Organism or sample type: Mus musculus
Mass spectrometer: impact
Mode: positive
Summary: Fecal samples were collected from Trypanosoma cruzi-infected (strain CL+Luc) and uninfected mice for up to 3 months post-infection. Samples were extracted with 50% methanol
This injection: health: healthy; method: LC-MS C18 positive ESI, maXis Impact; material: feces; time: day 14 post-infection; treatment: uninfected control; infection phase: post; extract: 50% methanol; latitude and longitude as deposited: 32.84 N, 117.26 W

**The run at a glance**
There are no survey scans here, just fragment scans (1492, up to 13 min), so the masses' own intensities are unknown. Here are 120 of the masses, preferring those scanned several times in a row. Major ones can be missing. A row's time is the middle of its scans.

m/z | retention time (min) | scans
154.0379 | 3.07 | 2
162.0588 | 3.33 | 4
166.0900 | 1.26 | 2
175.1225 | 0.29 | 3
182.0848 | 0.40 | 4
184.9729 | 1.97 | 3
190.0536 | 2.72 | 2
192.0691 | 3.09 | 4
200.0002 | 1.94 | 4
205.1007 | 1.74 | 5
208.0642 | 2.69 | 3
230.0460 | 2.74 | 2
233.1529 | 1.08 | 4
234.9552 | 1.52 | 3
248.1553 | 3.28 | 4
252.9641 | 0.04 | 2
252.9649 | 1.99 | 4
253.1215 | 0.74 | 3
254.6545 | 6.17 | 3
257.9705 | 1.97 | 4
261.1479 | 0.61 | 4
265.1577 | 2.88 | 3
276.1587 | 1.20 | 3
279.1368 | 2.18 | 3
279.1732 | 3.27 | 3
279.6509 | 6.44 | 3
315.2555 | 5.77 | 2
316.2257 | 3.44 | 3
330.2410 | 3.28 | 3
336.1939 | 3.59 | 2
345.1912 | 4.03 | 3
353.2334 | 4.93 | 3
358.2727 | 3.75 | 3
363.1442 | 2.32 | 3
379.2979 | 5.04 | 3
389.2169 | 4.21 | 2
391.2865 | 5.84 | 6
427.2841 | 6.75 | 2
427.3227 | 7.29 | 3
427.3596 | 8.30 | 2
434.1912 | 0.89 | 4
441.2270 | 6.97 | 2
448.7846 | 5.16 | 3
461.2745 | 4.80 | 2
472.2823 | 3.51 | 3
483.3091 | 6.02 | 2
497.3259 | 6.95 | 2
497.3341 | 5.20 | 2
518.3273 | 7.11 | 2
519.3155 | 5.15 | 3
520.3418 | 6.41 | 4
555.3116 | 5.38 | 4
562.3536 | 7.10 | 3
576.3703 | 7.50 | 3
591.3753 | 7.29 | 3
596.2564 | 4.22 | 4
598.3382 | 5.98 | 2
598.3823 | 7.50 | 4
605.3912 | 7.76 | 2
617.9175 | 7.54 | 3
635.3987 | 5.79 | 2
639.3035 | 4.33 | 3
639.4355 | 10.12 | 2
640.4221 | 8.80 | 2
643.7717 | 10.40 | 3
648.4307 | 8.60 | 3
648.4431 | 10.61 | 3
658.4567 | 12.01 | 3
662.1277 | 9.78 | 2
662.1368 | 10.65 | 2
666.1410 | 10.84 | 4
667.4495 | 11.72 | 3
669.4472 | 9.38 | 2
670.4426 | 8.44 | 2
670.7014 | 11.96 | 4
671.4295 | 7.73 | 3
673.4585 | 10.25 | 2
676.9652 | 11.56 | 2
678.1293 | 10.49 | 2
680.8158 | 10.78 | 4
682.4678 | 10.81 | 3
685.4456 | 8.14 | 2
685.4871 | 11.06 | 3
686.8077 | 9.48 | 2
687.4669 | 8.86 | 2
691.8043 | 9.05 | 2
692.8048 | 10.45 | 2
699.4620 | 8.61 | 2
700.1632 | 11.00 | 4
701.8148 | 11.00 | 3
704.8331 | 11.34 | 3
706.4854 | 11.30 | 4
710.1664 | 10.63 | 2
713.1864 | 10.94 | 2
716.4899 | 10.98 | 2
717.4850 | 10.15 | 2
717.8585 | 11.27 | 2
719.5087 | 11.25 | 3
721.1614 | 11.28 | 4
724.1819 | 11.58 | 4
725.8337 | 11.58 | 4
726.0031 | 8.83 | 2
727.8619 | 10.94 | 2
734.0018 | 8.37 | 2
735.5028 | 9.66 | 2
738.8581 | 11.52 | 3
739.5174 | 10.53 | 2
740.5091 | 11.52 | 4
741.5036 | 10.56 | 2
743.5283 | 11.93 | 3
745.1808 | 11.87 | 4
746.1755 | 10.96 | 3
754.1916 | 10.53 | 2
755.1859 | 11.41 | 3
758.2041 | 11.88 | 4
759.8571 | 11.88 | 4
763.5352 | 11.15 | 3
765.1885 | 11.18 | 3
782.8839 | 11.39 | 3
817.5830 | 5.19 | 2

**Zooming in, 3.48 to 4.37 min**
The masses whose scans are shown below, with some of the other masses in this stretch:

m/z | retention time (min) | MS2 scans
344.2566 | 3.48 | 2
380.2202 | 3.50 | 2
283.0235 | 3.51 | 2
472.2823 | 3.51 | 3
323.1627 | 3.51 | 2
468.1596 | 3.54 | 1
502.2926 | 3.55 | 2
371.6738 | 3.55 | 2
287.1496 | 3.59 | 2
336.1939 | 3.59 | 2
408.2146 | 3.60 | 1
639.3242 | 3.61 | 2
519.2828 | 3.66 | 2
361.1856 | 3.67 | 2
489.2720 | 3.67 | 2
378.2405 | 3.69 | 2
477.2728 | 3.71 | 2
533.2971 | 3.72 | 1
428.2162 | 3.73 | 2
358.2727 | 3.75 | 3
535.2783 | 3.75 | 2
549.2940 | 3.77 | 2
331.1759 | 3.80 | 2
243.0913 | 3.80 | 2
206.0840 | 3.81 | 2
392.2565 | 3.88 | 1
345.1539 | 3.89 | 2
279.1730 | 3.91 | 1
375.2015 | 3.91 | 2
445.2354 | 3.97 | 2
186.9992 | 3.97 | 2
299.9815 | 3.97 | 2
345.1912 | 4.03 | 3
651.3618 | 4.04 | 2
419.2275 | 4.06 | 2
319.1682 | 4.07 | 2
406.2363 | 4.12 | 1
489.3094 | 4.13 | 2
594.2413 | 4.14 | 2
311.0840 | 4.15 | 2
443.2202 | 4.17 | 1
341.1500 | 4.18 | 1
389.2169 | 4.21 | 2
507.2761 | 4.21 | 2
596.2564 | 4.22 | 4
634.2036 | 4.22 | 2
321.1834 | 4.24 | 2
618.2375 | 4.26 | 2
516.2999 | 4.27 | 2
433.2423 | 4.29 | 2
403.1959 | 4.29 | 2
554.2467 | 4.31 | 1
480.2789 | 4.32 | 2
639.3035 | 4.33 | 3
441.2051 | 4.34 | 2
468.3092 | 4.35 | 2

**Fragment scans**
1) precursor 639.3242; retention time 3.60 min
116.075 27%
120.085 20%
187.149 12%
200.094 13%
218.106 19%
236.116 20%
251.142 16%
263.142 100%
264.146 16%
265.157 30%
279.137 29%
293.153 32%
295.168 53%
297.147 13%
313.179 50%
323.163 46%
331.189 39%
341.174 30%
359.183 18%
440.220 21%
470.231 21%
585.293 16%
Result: Best ion formula, uncertain: C30H47N4O11+. (p = 0.64).
Annotated peaks: 187.149: C14H19+; 200.094: C9H14NO4+; 236.116: C9H18NO6+; 265.157: C14H21N2O3+; 331.189: C15H27N2O6+; 359.183: C16H27N2O7+; 585.293: C30H41N4O8+
Chance of each structure for C30H46N4O11 [M+H]+: CC(C)CC(NC(=O)C(NCC(=O)C(O)C(O)C(O)CO)C(C)O)C(=O)NC(Cc1ccccc1)C(=O)N1CCCC1C(=O)O (in silico) (0.14); other (0.86)

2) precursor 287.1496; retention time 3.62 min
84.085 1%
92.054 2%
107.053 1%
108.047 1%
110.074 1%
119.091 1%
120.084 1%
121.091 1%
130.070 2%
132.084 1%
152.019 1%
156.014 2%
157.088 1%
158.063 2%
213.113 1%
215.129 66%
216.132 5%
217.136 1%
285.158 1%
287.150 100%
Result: C12H24NaO6+; most likely C12H24O6 as [M+Na]+. No structure assigned. (p = 0.84). Likely class: Carboxylic acids and derivatives. This scan alone may not settle the call.
Chance of each structure for C12H24O6 [M+Na]+: 3-[2-[2-(2-propoxyethoxy)ethoxy]ethoxy]propanoic acid, CCCOCCOCCOCCOCCC(=O)O (0.39); other (0.61)

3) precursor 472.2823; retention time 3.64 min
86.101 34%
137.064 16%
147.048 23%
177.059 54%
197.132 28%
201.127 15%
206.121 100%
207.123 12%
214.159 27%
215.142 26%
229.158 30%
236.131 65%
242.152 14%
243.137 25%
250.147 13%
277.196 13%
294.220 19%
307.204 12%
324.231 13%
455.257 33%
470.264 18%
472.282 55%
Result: C26H38N3O5+; most likely C26H37N3O5 as [M+H]+. No structure assigned. (p = 0.86). Likely class: Phenols. This scan alone may not settle the call.
Annotated peaks: 206.121: C12H16NO2+; 214.159: C15H20N+; 215.142: C10H19N2O3+; 236.131: C13H18NO3+; 242.152: C11H20N3O3+; 250.147: C14H20NO3+; 277.196: C21H25+; 307.204: C17H27N2O3+; 455.257: C26H35N2O5+; 472.282: C26H38N3O5+ precursor
Chance of each structure for C26H37N3O5 [M+H]+: COc1cc(CCC(=O)NCCCN(CCCCN)C(=O)CCc2ccc(O)cc2)ccc1O (in silico) (0.10); COc1cc(CCC(=O)N(CCCCN)CCCNC(=O)CCc2ccc(O)cc2)ccc1O (in silico) (0.04); other (0.86)

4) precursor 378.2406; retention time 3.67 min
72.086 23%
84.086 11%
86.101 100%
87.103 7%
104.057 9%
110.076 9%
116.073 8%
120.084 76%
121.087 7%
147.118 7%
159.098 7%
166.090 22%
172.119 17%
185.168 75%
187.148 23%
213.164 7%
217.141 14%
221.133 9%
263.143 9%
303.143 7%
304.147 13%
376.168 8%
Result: Best ion formula, uncertain: C20H32N3O4+. Much of the strong signal is not assigned to this ion.

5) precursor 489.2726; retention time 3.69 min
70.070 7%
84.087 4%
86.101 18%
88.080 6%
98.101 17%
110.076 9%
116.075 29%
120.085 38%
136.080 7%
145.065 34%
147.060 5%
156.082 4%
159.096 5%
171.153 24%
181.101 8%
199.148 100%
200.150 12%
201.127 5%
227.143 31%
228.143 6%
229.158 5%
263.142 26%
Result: Best ion formula, uncertain: C25H37N4O6+. (p = 0.64).
Annotated peaks: 156.082: C11H10N+; 181.101: C14H13+; 199.148: C15H19+; 263.142: C14H19N2O3+

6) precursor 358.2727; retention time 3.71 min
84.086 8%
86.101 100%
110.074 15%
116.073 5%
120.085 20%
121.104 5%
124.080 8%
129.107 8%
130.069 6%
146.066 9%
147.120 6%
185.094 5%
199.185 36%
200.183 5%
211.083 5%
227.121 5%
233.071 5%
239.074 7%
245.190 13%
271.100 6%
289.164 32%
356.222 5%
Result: Composition C18H36N3O4+; not identified further. This scan alone may not settle the call. Much of the strong signal is not assigned to this ion.

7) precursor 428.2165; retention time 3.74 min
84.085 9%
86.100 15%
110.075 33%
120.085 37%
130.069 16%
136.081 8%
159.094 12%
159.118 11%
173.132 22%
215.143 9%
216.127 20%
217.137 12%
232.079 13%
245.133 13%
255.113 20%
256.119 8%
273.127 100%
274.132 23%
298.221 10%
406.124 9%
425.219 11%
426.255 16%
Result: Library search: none. Formula: undetermined.

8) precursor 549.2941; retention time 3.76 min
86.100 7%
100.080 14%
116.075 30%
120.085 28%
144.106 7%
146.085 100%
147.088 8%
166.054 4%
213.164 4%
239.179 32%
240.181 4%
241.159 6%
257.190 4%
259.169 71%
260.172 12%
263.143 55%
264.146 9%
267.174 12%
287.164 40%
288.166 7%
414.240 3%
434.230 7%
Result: Best ion formula, uncertain: C27H41N4O8+. (p = 0.63).
Annotated peaks: 213.164: C16H21+; 241.159: C17H21O+; 434.230: C22H32N3O6+

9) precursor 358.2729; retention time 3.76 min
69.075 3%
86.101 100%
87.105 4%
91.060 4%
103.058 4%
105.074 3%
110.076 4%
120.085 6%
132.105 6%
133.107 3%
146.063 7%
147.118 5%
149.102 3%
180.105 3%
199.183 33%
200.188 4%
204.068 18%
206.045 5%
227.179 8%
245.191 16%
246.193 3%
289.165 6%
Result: Best ion formula, uncertain: C18H36N3O4+. Much of the strong signal is not assigned to this ion.

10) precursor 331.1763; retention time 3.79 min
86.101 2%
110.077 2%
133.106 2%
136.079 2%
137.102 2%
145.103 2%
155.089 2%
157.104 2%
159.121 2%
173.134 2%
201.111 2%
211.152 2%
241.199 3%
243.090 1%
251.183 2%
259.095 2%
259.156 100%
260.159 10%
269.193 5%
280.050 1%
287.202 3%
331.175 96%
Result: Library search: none. Tentative formulas, best first: C20H27O2S+ 0.20.

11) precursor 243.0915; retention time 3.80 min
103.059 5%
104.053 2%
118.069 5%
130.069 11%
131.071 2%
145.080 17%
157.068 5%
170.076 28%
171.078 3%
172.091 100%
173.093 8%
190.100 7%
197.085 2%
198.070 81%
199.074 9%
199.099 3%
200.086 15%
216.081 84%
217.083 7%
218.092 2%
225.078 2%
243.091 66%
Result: Composition C12H11N4O2+; not identified further. This scan alone may not settle the call. Much of the strong signal is not assigned to this ion.

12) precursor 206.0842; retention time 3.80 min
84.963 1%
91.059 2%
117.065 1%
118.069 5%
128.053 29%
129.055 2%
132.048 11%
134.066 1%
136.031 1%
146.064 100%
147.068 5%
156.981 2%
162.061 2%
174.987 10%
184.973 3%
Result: Best ion formula, uncertain: C11H12NO3+. Much of the strong signal is not assigned to this ion.

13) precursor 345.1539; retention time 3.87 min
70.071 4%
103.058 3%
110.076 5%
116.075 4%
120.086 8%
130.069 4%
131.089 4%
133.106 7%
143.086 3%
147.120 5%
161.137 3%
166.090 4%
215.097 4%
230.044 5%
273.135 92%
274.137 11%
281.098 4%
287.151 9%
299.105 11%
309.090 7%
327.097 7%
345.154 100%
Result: Best ion formula, uncertain: C14H26NaO8+. This spectrum alone may not be enough to confirm it. (p = 0.68)

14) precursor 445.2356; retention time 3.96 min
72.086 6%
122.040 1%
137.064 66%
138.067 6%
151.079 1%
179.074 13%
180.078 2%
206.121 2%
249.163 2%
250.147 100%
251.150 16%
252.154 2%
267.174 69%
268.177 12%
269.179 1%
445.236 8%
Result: [M+H]+ of C24H32N2O6; best candidate, uncertain: JBIR-94, COc1cc(CCC(=O)NCCCCNC(=O)CCc2ccc(O)c(OC)c2)ccc1O. (p = 0.69). Likely class: Phenols.
Chance of each structure for C24H32N2O6 [M+H]+: JBIR-94, COc1cc(CCC(=O)NCCCCNC(=O)CCc2ccc(O)c(OC)c2)ccc1O (0.69); other (0.31)

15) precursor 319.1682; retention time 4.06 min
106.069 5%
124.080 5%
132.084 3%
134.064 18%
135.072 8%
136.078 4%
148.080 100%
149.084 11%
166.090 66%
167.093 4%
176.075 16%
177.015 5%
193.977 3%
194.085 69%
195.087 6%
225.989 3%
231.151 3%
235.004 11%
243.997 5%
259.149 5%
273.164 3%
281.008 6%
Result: Best ion formula, uncertain: C17H23N2O4+. This scan alone may not settle the call. Much of the strong signal is not assigned to this ion.

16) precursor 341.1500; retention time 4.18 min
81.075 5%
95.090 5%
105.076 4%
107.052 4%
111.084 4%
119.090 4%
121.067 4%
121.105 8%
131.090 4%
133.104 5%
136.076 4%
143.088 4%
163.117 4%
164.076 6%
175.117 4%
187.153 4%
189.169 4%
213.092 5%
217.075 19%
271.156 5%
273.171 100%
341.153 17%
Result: Composition C17H22N2NaO4+; not identified further. Another ion of the same compound would help confirm this. Much of the strong signal is not assigned to this ion.

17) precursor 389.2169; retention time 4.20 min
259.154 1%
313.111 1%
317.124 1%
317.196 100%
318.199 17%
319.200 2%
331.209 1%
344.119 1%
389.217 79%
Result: Best ion formula, uncertain: C17H34NaO8+. (p = 0.80).
Chance of each structure for C17H34O8 [M+Na]+: CCCCOCCOCCOCCOCCOCCOCCC(=O)O (0.37); other (0.63)

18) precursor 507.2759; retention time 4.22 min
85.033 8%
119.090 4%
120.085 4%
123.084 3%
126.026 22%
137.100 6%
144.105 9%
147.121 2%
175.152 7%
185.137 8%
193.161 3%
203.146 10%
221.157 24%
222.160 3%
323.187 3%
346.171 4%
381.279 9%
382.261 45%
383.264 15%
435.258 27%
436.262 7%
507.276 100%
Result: Best ion formula, uncertain: C23H43N2O8S+. (p = 0.51).
Annotated peaks: 119.090: C6H15S+; 120.085: C5H14NS+; 147.121: C8H19S+; 185.137: C11H21S+; 193.161: C13H21O+; 323.187: C18H27O5+; 346.171: C16H28NO5S+; 435.258: C20H39N2O6S+; 507.276: C23H43N2O8S+ precursor

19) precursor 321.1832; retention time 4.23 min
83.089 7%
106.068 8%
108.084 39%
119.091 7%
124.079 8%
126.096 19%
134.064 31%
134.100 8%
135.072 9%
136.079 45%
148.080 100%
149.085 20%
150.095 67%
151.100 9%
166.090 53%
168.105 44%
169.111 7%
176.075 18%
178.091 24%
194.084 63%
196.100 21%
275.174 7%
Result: Best ion formula, uncertain: C17H25N2O4+. This spectrum alone may not be enough to confirm it. Much of the strong signal is not assigned to this ion.

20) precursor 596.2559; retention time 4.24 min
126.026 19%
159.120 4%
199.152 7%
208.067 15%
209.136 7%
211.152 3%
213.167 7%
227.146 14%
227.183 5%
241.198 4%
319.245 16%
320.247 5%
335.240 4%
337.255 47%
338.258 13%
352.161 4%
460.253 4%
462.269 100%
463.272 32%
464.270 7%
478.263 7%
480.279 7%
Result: Tentatively 3-Sulfocholyltaurine, CC(CCC(=O)NCCS(=O)(=O)O)C1CCC2C3C(O)CC4CC(OS(=O)(=O)O)CCC4(C)C3CC(O)C12C or a related isomer (C26H45NO10S2, [M+H]+). (p = 0.53). Likely class: Steroids and steroid derivatives.
Annotated peaks: 159.120: C9H19S+; 199.152: C12H23S+; 208.067: C7H14NO4S+
Chance of each structure for C26H45NO10S2 [M+H]+: 3-Sulfocholyltaurine, CC(CCC(=O)NCCS(=O)(=O)O)C1CCC2C3C(O)CC4CC(OS(=O)(=O)O)CCC4(C)C3CC(O)C12C (0.40); CC(CCC(=O)NCCS(=O)(=O)O)C1CCC2C3C(OS(=O)(=O)O)CC4CC(O)CCC4(C)C3CC(O)C12C (0.13); CC(CCC(=O)NCCS(=O)(=O)O)C1CCC2C3C(OS(=O)(=O)O)C(O)C4CC(O)CCC4(C)C3CCC12C (0.06); other (0.41)

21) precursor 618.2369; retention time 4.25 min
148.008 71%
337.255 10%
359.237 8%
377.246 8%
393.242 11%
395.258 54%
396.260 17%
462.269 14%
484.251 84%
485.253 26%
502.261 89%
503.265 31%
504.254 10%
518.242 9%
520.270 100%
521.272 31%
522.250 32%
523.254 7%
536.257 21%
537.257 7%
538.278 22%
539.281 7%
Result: Appears at about the same time as scan 20, and together they fit one molecule, C26H45NO10S2, as [M+H]+ there and [M+Na]+ here. Tentatively 3-Sulfocholyltaurine, CC(CCC(=O)NCCS(=O)(=O)O)C1CCC2C3C(O)CC4CC(OS(=O)(=O)O)CCC4(C)C3CC(O)C12C or a related isomer (C26H45NO10S2, [M+Na]+). (p = 0.51).
Annotated peaks: 148.008: C4H6NO3S+; 520.270: C26H43NNaO6S+; 522.250: C25H41NNaO7S+
Chance of each structure for C26H45NO10S2 [M+Na]+: 3-Sulfocholyltaurine, CC(CCC(=O)NCCS(=O)(=O)O)C1CCC2C3C(O)CC4CC(OS(=O)(=O)O)CCC4(C)C3CC(O)C12C (0.13); CC(CCC(=O)NCCS(=O)(=O)O)C1CCC2C3C(OS(=O)(=O)O)CC4CC(O)CCC4(C)C3CC(O)C12C (0.09); CC(CCC(=O)NCCS(=O)(=O)O)C1CCC2C3C(OS(=O)(=O)O)C(O)C4CC(O)CCC4(C)C3CCC12C (0.07); other (0.71)

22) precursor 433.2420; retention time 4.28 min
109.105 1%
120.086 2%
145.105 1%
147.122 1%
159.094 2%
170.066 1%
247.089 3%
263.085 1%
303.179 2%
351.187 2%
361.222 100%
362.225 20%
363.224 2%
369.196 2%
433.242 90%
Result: C19H38NaO9+; most likely C19H38O9 as [M+Na]+. No structure assigned. (p = 0.72). Likely class: Carboxylic acids and derivatives.
Chance of each structure for C19H38O9 [M+Na]+: CCCCOCCOCCOCCOCCOCCOCCOCCC(=O)O (0.23); other (0.77)

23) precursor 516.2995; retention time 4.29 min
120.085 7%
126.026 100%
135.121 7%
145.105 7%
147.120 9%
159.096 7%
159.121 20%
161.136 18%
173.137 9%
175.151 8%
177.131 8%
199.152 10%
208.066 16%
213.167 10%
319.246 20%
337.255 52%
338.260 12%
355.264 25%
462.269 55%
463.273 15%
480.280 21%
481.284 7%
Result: Composition C26H46NO7S+; not identified further. (p = 1.00). Likely class: Steroids and steroid derivatives.
Annotated peaks: 120.085: C5H14NS+; 145.105: C8H17S+; 147.120: C8H19S+; 159.121: C9H19S+; 161.136: C9H21S+; 173.137: C10H21S+; 177.131: C9H21OS+; 199.152: C12H23S+; 208.066: C7H14NO4S+; 355.264: C24H35O2+; 462.269: C26H40NO4S+; 480.280: C26H42NO5S+

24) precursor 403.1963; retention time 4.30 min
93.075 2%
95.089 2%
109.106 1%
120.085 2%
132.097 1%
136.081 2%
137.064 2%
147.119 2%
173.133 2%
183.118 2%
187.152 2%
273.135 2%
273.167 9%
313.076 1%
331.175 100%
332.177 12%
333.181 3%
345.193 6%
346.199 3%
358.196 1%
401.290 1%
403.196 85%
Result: C17H32NaO9+; most likely C17H32O9 as [M+Na]+. No structure assigned. (p = 0.82).
Annotated peaks: 273.167: C12H26NaO5+; 403.196: C17H32NaO9+ precursor
Chance of each structure for C17H32O9 [M+Na]+: C=CCOCCOCCOCCOCCOCCOCCOCC(=O)O (0.21); C=COCCOCCOCCOCCOCCOCCOCCC(=O)O (0.13); C=CC(=O)OCCOCCOCCOCCOCCOCCOCCO (0.04); other (0.62)

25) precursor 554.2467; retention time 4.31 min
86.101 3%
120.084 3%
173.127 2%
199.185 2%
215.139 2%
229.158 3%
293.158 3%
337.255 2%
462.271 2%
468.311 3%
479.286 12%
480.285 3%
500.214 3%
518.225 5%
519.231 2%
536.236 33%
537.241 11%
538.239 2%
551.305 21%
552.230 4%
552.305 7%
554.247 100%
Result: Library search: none. Formula: undetermined. Losses from the precursor: H2O to 536.236, 2 H2O to 518.225, 3 H2O to 500.214.

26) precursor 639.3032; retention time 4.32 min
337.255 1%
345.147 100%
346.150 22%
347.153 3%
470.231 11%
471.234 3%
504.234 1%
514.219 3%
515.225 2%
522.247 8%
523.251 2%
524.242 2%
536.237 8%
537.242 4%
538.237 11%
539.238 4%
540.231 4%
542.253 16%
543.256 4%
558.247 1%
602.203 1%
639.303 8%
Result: C33H43N4O9+; most likely C33H42N4O9 as [M+H]+. No structure assigned. (p = 0.71). Likely class: Tetrapyrroles and derivatives. This scan alone may not settle the call.
Annotated peaks: 537.242: C28H33N4O7+; 538.237: C32H32N3O5+; 540.231: C29H34NO9+; 542.253: C28H36N3O8+; 639.303: C33H43N4O9+ precursor

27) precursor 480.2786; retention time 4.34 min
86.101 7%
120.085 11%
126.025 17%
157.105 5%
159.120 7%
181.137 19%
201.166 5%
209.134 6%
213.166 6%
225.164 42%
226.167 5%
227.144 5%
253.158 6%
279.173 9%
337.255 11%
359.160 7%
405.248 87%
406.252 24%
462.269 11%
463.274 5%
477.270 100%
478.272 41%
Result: Composition C26H42NO5S+; not identified further. This scan alone may not settle the call.

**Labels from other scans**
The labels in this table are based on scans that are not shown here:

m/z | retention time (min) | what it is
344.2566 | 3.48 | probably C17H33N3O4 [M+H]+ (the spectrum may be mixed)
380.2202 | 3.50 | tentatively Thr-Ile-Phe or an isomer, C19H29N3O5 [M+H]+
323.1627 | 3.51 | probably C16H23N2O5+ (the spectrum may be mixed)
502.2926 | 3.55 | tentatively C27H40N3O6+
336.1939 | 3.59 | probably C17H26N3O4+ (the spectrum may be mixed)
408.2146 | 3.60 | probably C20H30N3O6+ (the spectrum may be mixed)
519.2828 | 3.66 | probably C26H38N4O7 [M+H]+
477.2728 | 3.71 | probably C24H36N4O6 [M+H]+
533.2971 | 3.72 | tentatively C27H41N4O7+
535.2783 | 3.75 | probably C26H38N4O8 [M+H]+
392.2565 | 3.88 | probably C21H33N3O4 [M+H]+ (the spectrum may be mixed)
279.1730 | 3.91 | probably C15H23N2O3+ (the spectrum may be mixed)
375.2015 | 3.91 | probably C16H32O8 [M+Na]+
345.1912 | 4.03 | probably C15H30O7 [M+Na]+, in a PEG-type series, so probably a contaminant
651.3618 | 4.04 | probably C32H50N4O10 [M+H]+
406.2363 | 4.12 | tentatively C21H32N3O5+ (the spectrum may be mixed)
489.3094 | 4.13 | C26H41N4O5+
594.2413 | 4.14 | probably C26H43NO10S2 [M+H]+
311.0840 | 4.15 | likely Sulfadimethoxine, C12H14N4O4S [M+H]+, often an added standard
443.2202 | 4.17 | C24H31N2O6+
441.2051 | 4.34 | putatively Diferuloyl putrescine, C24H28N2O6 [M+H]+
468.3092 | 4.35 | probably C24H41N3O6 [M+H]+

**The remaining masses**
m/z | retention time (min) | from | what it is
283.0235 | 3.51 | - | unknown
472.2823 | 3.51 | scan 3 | probably C26H37N3O5 [M+H]+
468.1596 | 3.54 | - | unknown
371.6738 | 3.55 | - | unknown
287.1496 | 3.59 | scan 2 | probably C12H24O6 [M+Na]+
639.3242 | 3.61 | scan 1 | tentatively C30H47N4O11+
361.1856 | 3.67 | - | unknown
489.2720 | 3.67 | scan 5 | tentatively C25H37N4O6+
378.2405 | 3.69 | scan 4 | tentatively C20H32N3O4+ (the spectrum may be mixed)
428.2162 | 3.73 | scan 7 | unknown
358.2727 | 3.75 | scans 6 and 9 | probably C18H36N3O4+ (the spectrum may be mixed)
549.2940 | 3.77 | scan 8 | tentatively C27H41N4O8+
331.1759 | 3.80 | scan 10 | unknown
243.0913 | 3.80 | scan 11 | probably C12H11N4O2+ (the spectrum may be mixed)
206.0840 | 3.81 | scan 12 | tentatively C11H12NO3+ (the spectrum may be mixed)
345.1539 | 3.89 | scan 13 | tentatively C14H26NaO8+
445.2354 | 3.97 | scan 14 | tentatively JBIR-94, C24H32N2O6 [M+H]+
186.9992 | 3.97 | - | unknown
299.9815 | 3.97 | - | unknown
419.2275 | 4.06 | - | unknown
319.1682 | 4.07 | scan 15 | tentatively C17H23N2O4+ (the spectrum may be mixed)
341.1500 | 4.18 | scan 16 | probably C17H22N2NaO4+ (the spectrum may be mixed)
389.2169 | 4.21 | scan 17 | tentatively C17H34NaO8+, in a PEG-type series, so probably a contaminant
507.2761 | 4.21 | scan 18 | tentatively C23H43N2O8S+
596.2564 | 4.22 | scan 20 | tentatively 3-Sulfocholyltaurine or an isomer, C26H45NO10S2 [M+H]+
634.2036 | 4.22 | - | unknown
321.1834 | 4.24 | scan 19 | tentatively C17H25N2O4+ (the spectrum may be mixed)
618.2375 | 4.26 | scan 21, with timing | probably [M+Na]+ of the molecule that gives 596.2564 (tentatively 3-Sulfocholyltaurine or an isomer)
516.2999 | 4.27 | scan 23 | C26H46NO7S+
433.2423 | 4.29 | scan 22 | probably C19H38O9 [M+Na]+, in a PEG-type series, so probably a contaminant
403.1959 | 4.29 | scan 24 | probably C17H32O9 [M+Na]+
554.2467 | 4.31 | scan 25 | unknown
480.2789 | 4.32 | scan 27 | probably C26H42NO5S+
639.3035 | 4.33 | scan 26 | probably C33H42N4O9 [M+H]+

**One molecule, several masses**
- At 4.22 min, 2 masses probably come from one molecule, tentatively 3-Sulfocholyltaurine or an isomer (C26H45NO10S2): 596.2564 [M+H]+ and 618.2375 [M+Na]+.